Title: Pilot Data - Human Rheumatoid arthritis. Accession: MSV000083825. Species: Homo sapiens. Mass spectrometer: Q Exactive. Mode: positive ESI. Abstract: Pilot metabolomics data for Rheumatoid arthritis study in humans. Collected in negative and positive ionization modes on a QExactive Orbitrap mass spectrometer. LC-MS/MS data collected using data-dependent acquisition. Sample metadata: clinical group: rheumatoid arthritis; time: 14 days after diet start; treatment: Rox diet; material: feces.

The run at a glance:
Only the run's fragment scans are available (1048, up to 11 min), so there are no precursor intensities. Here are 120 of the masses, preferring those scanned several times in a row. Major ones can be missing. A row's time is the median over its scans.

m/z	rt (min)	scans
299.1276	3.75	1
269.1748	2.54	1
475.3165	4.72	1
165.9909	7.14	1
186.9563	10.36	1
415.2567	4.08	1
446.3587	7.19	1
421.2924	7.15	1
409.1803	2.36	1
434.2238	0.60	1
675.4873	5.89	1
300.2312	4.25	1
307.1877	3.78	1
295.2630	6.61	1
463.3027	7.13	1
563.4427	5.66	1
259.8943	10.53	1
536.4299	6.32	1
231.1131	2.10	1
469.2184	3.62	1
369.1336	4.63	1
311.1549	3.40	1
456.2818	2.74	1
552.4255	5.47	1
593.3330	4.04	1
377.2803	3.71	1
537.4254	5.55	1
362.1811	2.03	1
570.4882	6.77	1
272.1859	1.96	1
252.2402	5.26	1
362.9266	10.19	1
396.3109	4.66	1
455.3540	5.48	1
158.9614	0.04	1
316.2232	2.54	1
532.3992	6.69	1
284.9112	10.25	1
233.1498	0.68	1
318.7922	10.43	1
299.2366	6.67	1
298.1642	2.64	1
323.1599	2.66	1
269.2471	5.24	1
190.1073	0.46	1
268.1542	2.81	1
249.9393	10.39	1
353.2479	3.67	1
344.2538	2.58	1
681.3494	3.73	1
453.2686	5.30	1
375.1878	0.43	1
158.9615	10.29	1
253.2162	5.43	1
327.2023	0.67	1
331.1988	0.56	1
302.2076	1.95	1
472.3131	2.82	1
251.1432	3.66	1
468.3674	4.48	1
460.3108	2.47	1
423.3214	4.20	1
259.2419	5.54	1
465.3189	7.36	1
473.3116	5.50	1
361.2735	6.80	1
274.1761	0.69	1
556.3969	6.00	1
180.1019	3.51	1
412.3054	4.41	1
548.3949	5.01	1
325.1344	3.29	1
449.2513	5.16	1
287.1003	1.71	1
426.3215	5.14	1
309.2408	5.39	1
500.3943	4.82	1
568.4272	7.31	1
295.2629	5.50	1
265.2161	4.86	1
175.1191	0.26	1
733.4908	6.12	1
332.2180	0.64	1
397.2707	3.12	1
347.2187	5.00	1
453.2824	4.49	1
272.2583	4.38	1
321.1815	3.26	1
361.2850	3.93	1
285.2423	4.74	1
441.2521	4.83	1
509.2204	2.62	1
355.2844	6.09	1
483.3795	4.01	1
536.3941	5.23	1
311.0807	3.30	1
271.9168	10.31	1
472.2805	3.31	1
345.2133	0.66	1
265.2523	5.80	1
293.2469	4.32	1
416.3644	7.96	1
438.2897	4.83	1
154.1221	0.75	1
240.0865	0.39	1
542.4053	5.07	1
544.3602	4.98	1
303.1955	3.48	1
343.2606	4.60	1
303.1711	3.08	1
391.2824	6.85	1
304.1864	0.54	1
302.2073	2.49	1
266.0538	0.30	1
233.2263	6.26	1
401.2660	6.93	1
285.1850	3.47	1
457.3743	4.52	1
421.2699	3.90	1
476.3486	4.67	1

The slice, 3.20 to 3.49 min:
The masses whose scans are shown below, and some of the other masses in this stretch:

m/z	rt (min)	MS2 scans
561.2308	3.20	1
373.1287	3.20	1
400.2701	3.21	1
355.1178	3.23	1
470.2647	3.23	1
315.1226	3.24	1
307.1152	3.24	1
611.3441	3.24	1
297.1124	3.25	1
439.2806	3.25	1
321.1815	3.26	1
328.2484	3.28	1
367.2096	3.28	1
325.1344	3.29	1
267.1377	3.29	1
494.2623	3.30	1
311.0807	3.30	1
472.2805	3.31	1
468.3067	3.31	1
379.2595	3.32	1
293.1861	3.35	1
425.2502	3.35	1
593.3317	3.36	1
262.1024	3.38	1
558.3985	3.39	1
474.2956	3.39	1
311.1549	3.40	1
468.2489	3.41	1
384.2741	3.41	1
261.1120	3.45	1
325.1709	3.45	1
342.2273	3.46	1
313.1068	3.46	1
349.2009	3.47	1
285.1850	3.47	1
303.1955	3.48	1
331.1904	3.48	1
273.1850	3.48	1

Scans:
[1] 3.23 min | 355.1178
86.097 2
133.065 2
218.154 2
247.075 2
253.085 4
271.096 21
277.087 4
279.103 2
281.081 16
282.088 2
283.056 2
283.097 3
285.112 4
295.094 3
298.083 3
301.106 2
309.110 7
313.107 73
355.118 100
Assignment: The ion is C20H19O6+. (p = 1.00).
Peaks:
  355.118 = C20H19O6+ precursor
  313.107 = C18H17O5+ (loss of C2H2O)
  285.112 = C17H17O4+ (loss of C3H2O2)
  283.097 = C17H15O4+ (loss of C3H4O2)
  281.081 = C17H13O4+ (loss of C3H6O2)
  277.087 = C18H13O3+ (loss of C2H6O3)
  271.096 = C16H15O4+ (loss of C4H4O2)
  253.085 = C16H13O3+ (loss of C4H6O3)

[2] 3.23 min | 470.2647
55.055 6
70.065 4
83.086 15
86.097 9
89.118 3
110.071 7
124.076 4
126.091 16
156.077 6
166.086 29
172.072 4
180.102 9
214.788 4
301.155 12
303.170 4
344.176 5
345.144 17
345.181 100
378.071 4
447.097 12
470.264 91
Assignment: The ion is C26H36N3O5+. Possibly formed in the source. (p = 0.91).
Peaks:
  470.264 = C26H36N3O5+ precursor
  345.181 = C19H25N2O4+ (loss of C7H11NO)
  345.144 = C18H21N2O5+ (loss of C8H15N)
  303.170 = C17H23N2O3+ (loss of C9H13NO2)
  301.155 = C17H21N2O3+ (loss of C9H15NO2)
  180.102 = C10H14NO2+
  172.072 = C6H10N3O3+
  166.086 = C9H12NO2+
  156.077 = C6H10N3O2+
  126.091 = C7H12NO+
  124.076 = C7H10NO+
  110.071 = C5H8N3+
  86.097 = C5H12N+
  83.086 = C6H11+
  70.065 = C4H8N+
  55.055 = C4H7+

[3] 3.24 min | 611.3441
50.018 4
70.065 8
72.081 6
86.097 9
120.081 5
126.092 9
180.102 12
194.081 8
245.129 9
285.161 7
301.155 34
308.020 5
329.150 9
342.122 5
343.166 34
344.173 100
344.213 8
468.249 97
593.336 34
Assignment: Ion C33H47N4O7+, likely [M+H]+ of C33H46N4O7; structure open. (p = 0.93).
Peaks:
  468.249 = C26H34N3O5+ (loss of C7H13NO2)
  344.213 = C23H26N3+
  344.173 = C19H24N2O4+•
  343.166 = C19H23N2O4+
  329.150 = C18H21N2O4+
  301.155 = C17H21N2O3+
  285.161 = C17H21N2O2+
  245.129 = C14H17N2O2+
  194.081 = C10H12NO3+
  180.102 = C10H14NO2+
  126.092 = C7H12NO+
  120.081 = C8H10N+
  86.097 = C5H12N+
  72.081 = C4H10N+
  70.065 = C4H8N+

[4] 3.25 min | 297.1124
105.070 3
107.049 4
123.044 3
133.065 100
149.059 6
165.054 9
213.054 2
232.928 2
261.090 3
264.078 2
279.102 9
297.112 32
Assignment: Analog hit: Enterolactone | O=C1OCC(Cc2cccc(O)c2)C1Cc1cccc(O)c1 | [M+H-H2O]+ | delta +15.9949 | +O. That gives C18H17O4+. Likely change: an extra oxygen (hydroxylated or oxidized form).
Peaks:
  297.112 = C18H17O4+ precursor
  279.102 = C18H15O3+ (loss of H2O)
  261.090 = C18H13O2+ (loss of 2 H2O)
  165.054 = C9H9O3+ (loss of C9H8O)
  149.059 = C9H9O2+ (loss of C9H8O2)
  133.065 = C9H9O+ (loss of C9H8O3)
  123.044 = C7H7O2+ (loss of C11H10O2)
  107.049 = C7H7O+ (loss of C11H10O3)
  105.070 = C8H9+ (loss of C10H8O4)

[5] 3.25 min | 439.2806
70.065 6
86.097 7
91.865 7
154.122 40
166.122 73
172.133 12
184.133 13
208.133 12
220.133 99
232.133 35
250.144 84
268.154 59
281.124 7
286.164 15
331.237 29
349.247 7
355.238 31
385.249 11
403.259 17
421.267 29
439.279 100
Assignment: Tentative formulas, best first: C23H39N2O6+, score 0.64. Top candidate: [M+H]+ of C23H38N2O6. Assuming C23H39N2O6+: assigned ions: 403.259 C23H35N2O4+, 385.249 C23H33N2O3+, 355.238 C22H31N2O2+, 286.164 C14H24NO5+, 268.154 C14H22NO4+, 250.144 C14H20NO3+, 232.133 C14H18NO2+, 220.133 C13H18NO2+, 208.133 C12H18NO2+, 184.133 C10H18NO2+, 172.133 C9H18NO2+, 166.122 C10H16NO+, 154.122 C9H16NO+, 86.097 C5H12N+, 70.065 C4H8N+. Losses from the precursor: 2 H2O to 403.259, 3 H2O to 385.249.

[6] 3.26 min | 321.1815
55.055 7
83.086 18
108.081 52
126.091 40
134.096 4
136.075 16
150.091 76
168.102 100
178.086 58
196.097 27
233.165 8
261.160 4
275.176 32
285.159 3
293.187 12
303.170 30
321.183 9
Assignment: Ion C17H25N2O4+, likely [M+H]+ of C17H24N2O4; structure open. (p = 0.92).
Peaks:
  321.183 = C17H25N2O4+ precursor
  303.170 = C17H23N2O3+ (loss of H2O)
  293.187 = C16H25N2O3+ (loss of CO)
  275.176 = C16H23N2O2+ (loss of CH2O2)
  261.160 = C15H21N2O2+ (loss of C2H4O2)
  233.165 = C14H21N2O+ (loss of C3H4O3)
  196.097 = C10H14NO3+ (loss of C7H11NO)
  178.086 = C10H12NO2+ (loss of C7H13NO2)
  168.102 = C9H14NO2+ (loss of C8H11NO2)
  150.091 = C9H12NO+ (loss of C8H13NO3)
  136.075 = C8H10NO+ (loss of C9H15NO3)
  126.091 = C7H12NO+ (loss of C10H13NO3)
  108.081 = C7H10N+
  83.086 = C6H11+
  55.055 = C4H7+

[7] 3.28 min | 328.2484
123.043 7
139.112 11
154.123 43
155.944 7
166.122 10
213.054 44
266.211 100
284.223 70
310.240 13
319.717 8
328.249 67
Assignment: The ion is C18H34NO4+. (p = 0.95).
Peaks:
  328.249 = C18H34NO4+ precursor
  284.223 = C16H30NO3+ (loss of C2H4O)
  266.211 = C16H28NO2+ (loss of C2H6O2)
  166.122 = C10H16NO+ (loss of C8H18O3)
  154.123 = C9H16NO+ (loss of C9H18O3)
  139.112 = C9H15O+ (loss of C9H19NO3)

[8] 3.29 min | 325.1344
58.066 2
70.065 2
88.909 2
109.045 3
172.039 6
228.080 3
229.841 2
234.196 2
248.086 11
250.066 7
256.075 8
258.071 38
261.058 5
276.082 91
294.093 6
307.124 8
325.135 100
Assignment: Tentatively CNCCCC1(c2ccc(F)cc2)OC(=O)c2cc(C#N)ccc21 (C19H17FN2O2, [M+H]+). (p = 0.54). Class: Benzene and substituted derivatives.
Chance of each structure for C19H17FN2O2 [M+H]+:
  CNCCCC1(c2ccc(F)cc2)OC(=O)c2cc(C#N)ccc21: 0.54
  not listed: 0.46
Peaks:
  325.135 = C19H18FN2O2+ precursor
  307.124 = C19H16FN2O+ (loss of H2O)
  294.093 = C18H13FNO2+ (loss of CH5N)
  276.082 = C18H11FNO+
  258.071 = C18H9FN+
  250.066 = C16H9FNO+ (loss of C3H9NO)
  172.039 = C10H6NO2+ (loss of C9H12FN)

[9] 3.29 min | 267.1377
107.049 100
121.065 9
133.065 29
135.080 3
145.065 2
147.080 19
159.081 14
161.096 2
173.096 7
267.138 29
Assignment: The ion is C18H19O2+. (p = 1.00).
Peaks:
  267.138 = C18H19O2+ precursor
  173.096 = C12H13O+ (loss of C6H6O)
  159.081 = C11H11O+ (loss of C7H8O)
  147.080 = C10H11O+ (loss of C8H8O)
  133.065 = C9H9O+ (loss of C9H10O)
  121.065 = C8H9O+ (loss of C10H10O)
  107.049 = C7H7O+ (loss of C11H12O)

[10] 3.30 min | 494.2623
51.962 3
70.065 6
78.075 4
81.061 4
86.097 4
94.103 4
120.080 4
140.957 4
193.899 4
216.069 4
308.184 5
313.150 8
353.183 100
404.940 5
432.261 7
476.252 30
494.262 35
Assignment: Tentative composition C26H37N3NaO5+. Another ion of the same compound would help confirm this. (p = 0.72).
Peaks:
  494.262 = C26H37N3NaO5+ precursor
  476.252 = C26H35N3NaO4+ (loss of H2O)
  432.261 = C25H35N3NaO2+ (loss of CH2O3)
  353.183 = C19H26N2NaO3+ (loss of C7H11NO2)
  308.184 = C15H27NNaO4+ (loss of C11H10N2O)
  120.080 = C8H10N+
  86.097 = C5H12N+
  70.065 = C4H8N+

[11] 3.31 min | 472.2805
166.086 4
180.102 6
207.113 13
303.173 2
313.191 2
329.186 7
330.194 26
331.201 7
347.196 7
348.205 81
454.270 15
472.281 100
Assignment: Tentative composition C26H38N3O5+. Another ion of the same compound would help confirm this. (p = 0.56).
Peaks:
  472.281 = C26H38N3O5+ precursor
  454.270 = C26H36N3O4+ (loss of H2O)
  348.205 = C19H28N2O4+•
  347.196 = C19H27N2O4+ (loss of C7H11NO)
  331.201 = C19H27N2O3+ (loss of C7H11NO2)
  330.194 = C19H26N2O3+•
  329.186 = C19H25N2O3+ (loss of C7H13NO2)
  207.113 = C11H15N2O2+
  180.102 = C10H14NO2+
  166.086 = C9H12NO2+

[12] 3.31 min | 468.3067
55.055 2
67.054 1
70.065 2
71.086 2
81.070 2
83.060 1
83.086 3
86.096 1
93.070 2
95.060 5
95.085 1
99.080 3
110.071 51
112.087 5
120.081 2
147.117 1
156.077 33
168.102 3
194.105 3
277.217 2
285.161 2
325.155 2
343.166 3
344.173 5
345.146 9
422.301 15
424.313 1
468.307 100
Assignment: Ion C24H42N3O6+, likely [M+H]+ of C24H41N3O6; structure open. (p = 0.89). Class: Carboxylic acids and derivatives.
Peaks:
  468.307 = C24H42N3O6+ precursor
  422.301 = C23H40N3O4+ (loss of CH2O2)
  168.102 = C9H14NO2+
  156.077 = C6H10N3O2+
  120.081 = C8H10N+
  112.087 = C5H10N3+
  110.071 = C5H8N3+
  99.080 = C6H11O+
  95.060 = C5H7N2+
  83.086 = C6H11+
  71.086 = C5H11+

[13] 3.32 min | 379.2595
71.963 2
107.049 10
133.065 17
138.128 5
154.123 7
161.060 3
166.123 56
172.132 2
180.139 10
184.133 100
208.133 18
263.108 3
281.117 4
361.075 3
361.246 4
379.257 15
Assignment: Tentative composition C21H35N2O4+. (p = 0.69).
Peaks:
  379.257 = C21H35N2O4+ precursor
  208.133 = C12H18NO2+ (loss of C9H17NO2)
  184.133 = C10H18NO2+ (loss of C11H17NO2)
  180.139 = C11H18NO+ (loss of C10H17NO3)
  166.123 = C10H16NO+
  154.123 = C9H16NO+
  138.128 = C9H16N+
  133.065 = C9H9O+
  107.049 = C7H7O+

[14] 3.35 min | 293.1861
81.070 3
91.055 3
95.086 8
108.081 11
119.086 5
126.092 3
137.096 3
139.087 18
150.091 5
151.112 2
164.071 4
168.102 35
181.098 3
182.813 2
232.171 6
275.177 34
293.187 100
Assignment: Tentative composition C16H25N2O3+. (p = 0.81).
Peaks:
  293.187 = C16H25N2O3+ precursor
  181.098 = C9H13N2O2+ (loss of C7H12O)
  168.102 = C9H14NO2+ (loss of C7H11NO)
  164.071 = C9H10NO2+ (loss of C7H15NO)
  151.112 = C10H15O+ (loss of C6H10N2O2)
  150.091 = C9H12NO+ (loss of C7H13NO2)
  139.087 = C7H11N2O+ (loss of C9H14O2)
  137.096 = C9H13O+ (loss of C7H12N2O2)
  126.092 = C7H12NO+ (loss of C9H13NO2)
  119.086 = C9H11+ (loss of C7H14N2O3)
  108.081 = C7H10N+ (loss of C9H15NO3)
  95.086 = C7H11+ (loss of C9H14N2O3)
  91.055 = C7H7+
  81.070 = C6H9+

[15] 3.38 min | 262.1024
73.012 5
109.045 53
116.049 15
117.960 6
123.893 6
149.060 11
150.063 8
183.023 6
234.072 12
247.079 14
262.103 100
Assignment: Losses from the precursor: C2H4 to 234.072. Low-mass fragments fit 116.049 C8H6N+.

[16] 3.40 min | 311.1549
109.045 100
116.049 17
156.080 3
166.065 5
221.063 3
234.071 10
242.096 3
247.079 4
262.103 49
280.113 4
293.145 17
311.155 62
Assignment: Formula C19H19FN2O, ion [M+H]+. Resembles N-desmethyl-citalopram (CNCCCC1(c2ccc(F)cc2)OCc2cc(C#N)ccc21) but not peak for peak; possibly an isomer.
Peaks:
  311.155 = C19H20FN2O+ precursor
  293.145 = C19H18FN2+ (loss of H2O)
  262.103 = C18H13FN+
  234.071 = C16H9FN+
  166.065 = C12H8N+ (loss of C7H12FNO)
  156.080 = C11H10N+ (loss of C8H10FNO)
  109.045 = C7H6F+

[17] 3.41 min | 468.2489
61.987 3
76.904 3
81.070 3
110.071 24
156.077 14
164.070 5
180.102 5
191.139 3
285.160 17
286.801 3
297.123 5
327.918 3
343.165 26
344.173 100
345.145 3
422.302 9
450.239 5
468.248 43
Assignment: Tentative composition C26H34N3O5+. A better scan would help confirm this. (p = 0.71).
Peaks:
  468.248 = C26H34N3O5+ precursor
  450.239 = C26H32N3O4+ (loss of H2O)
  344.173 = C19H24N2O4+•
  343.165 = C19H23N2O4+ (loss of C7H11NO)
  297.123 = C17H17N2O3+ (loss of C9H17NO2)
  285.160 = C17H21N2O2+ (loss of C9H13NO3)
  180.102 = C10H14NO2+
  164.070 = C9H10NO2+
  156.077 = C6H10N3O2+
  110.071 = C5H8N3+

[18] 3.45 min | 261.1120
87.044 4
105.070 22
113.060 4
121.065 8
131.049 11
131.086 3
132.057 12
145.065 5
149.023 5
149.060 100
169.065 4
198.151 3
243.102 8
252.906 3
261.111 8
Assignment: The ion is C15H17O4+. (p = 1.00). Class: Prenol lipids.
Peaks:
  261.111 = C15H17O4+ precursor
  243.102 = C15H15O3+ (loss of H2O)
  169.065 = C12H9O+ (loss of C3H8O3)
  149.060 = C9H9O2+ (loss of C6H8O2)
  149.023 = C8H5O3+ (loss of C7H12O)
  145.065 = C10H9O+ (loss of C5H8O3)
  132.057 = C9H8O+•
  131.049 = C9H7O+ (loss of C6H10O3)
  121.065 = C8H9O+ (loss of C7H8O3)
  105.070 = C8H9+ (loss of C7H8O4)

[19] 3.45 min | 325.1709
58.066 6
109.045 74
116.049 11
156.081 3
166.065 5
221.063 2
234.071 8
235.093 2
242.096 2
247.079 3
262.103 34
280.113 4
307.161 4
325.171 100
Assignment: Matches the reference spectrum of Citalopram. Formula C20H21FN2O, ion [M+H]+, structure CN(C)CCCC1(c2ccc(F)cc2)OCc2cc(C#N)ccc21.
Peaks:
  325.171 = C20H22FN2O+ precursor
  307.161 = C20H20FN2+ (loss of H2O)
  280.113 = C18H15FNO+ (loss of C2H7N)
  262.103 = C18H13FN+
  235.093 = C17H12F+ (loss of C3H10N2O)
  166.065 = C12H8N+ (loss of C8H14FNO)
  156.081 = C11H10N+ (loss of C9H12FNO)
  116.049 = C8H6N+
  109.045 = C7H6F+ fluorobenzyl
  58.066 = C3H8N+ dimethyliminium

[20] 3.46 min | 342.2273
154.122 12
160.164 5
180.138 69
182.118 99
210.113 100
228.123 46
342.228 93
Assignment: The ion is C18H32NO5+. (p = 0.99). Class: Carboxylic acids and derivatives.
Peaks:
  342.228 = C18H32NO5+ precursor
  228.123 = C11H18NO4+ (loss of C7H14O)
  210.113 = C11H16NO3+ (loss of C7H16O2)
  182.118 = C10H16NO2+ (loss of C8H16O3)
  180.138 = C11H18NO+ (loss of C7H14O4)
  154.122 = C9H16NO+ (loss of C9H16O4)

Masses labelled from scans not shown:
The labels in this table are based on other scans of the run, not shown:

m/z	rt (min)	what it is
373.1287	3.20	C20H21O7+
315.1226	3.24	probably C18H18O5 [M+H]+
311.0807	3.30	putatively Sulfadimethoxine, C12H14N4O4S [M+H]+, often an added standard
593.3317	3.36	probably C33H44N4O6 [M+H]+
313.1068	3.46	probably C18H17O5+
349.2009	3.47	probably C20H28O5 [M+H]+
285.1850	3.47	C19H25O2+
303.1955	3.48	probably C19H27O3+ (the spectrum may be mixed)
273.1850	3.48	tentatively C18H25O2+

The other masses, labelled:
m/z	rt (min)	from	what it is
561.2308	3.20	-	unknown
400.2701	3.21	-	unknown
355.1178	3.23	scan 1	C20H19O6+
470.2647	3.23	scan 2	probably C26H36N3O5+
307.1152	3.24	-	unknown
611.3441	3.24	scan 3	probably C33H46N4O7 [M+H]+
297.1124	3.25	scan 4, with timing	probably [M+H-H2O]+ of the molecule that gives 315.1226 (C18H18O5)
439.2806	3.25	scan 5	unknown
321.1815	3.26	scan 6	probably C17H24N2O4 [M+H]+
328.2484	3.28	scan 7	C18H34NO4+
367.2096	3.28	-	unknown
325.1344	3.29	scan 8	tentatively CNCCCC1(c2ccc(F)cc2)OC(=O)c2cc(C#N)ccc21, C19H17FN2O2 [M+H]+
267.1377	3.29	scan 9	C18H19O2+
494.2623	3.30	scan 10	tentatively C26H37N3NaO5+
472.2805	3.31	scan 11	tentatively C26H38N3O5+
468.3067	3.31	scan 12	probably C24H41N3O6 [M+H]+
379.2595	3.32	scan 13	tentatively C21H35N2O4+
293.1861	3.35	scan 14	tentatively C16H25N2O3+
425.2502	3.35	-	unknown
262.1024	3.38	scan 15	unknown
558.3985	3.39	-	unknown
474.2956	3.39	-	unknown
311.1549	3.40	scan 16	tentatively N-desmethyl-citalopram or an isomer, C19H19FN2O [M+H]+
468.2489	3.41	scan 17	tentatively C26H34N3O5+
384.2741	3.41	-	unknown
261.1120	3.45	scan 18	C15H17O4+
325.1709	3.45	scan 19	putatively Citalopram, C20H21FN2O [M+H]+
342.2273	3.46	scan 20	C18H32NO5+
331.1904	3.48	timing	probably [M+H-H2O]+ of the molecule that gives 349.2009 (C20H28O5)

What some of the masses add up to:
- At 3.24 min, 2 masses probably come from one molecule, C18H18O5: 315.1226 [M+H]+ and 297.1124 [M+H-H2O]+.
- At 3.47 min, 2 masses probably come from one molecule, C20H28O5: 349.2009 [M+H]+ and 331.1904 [M+H-H2O]+.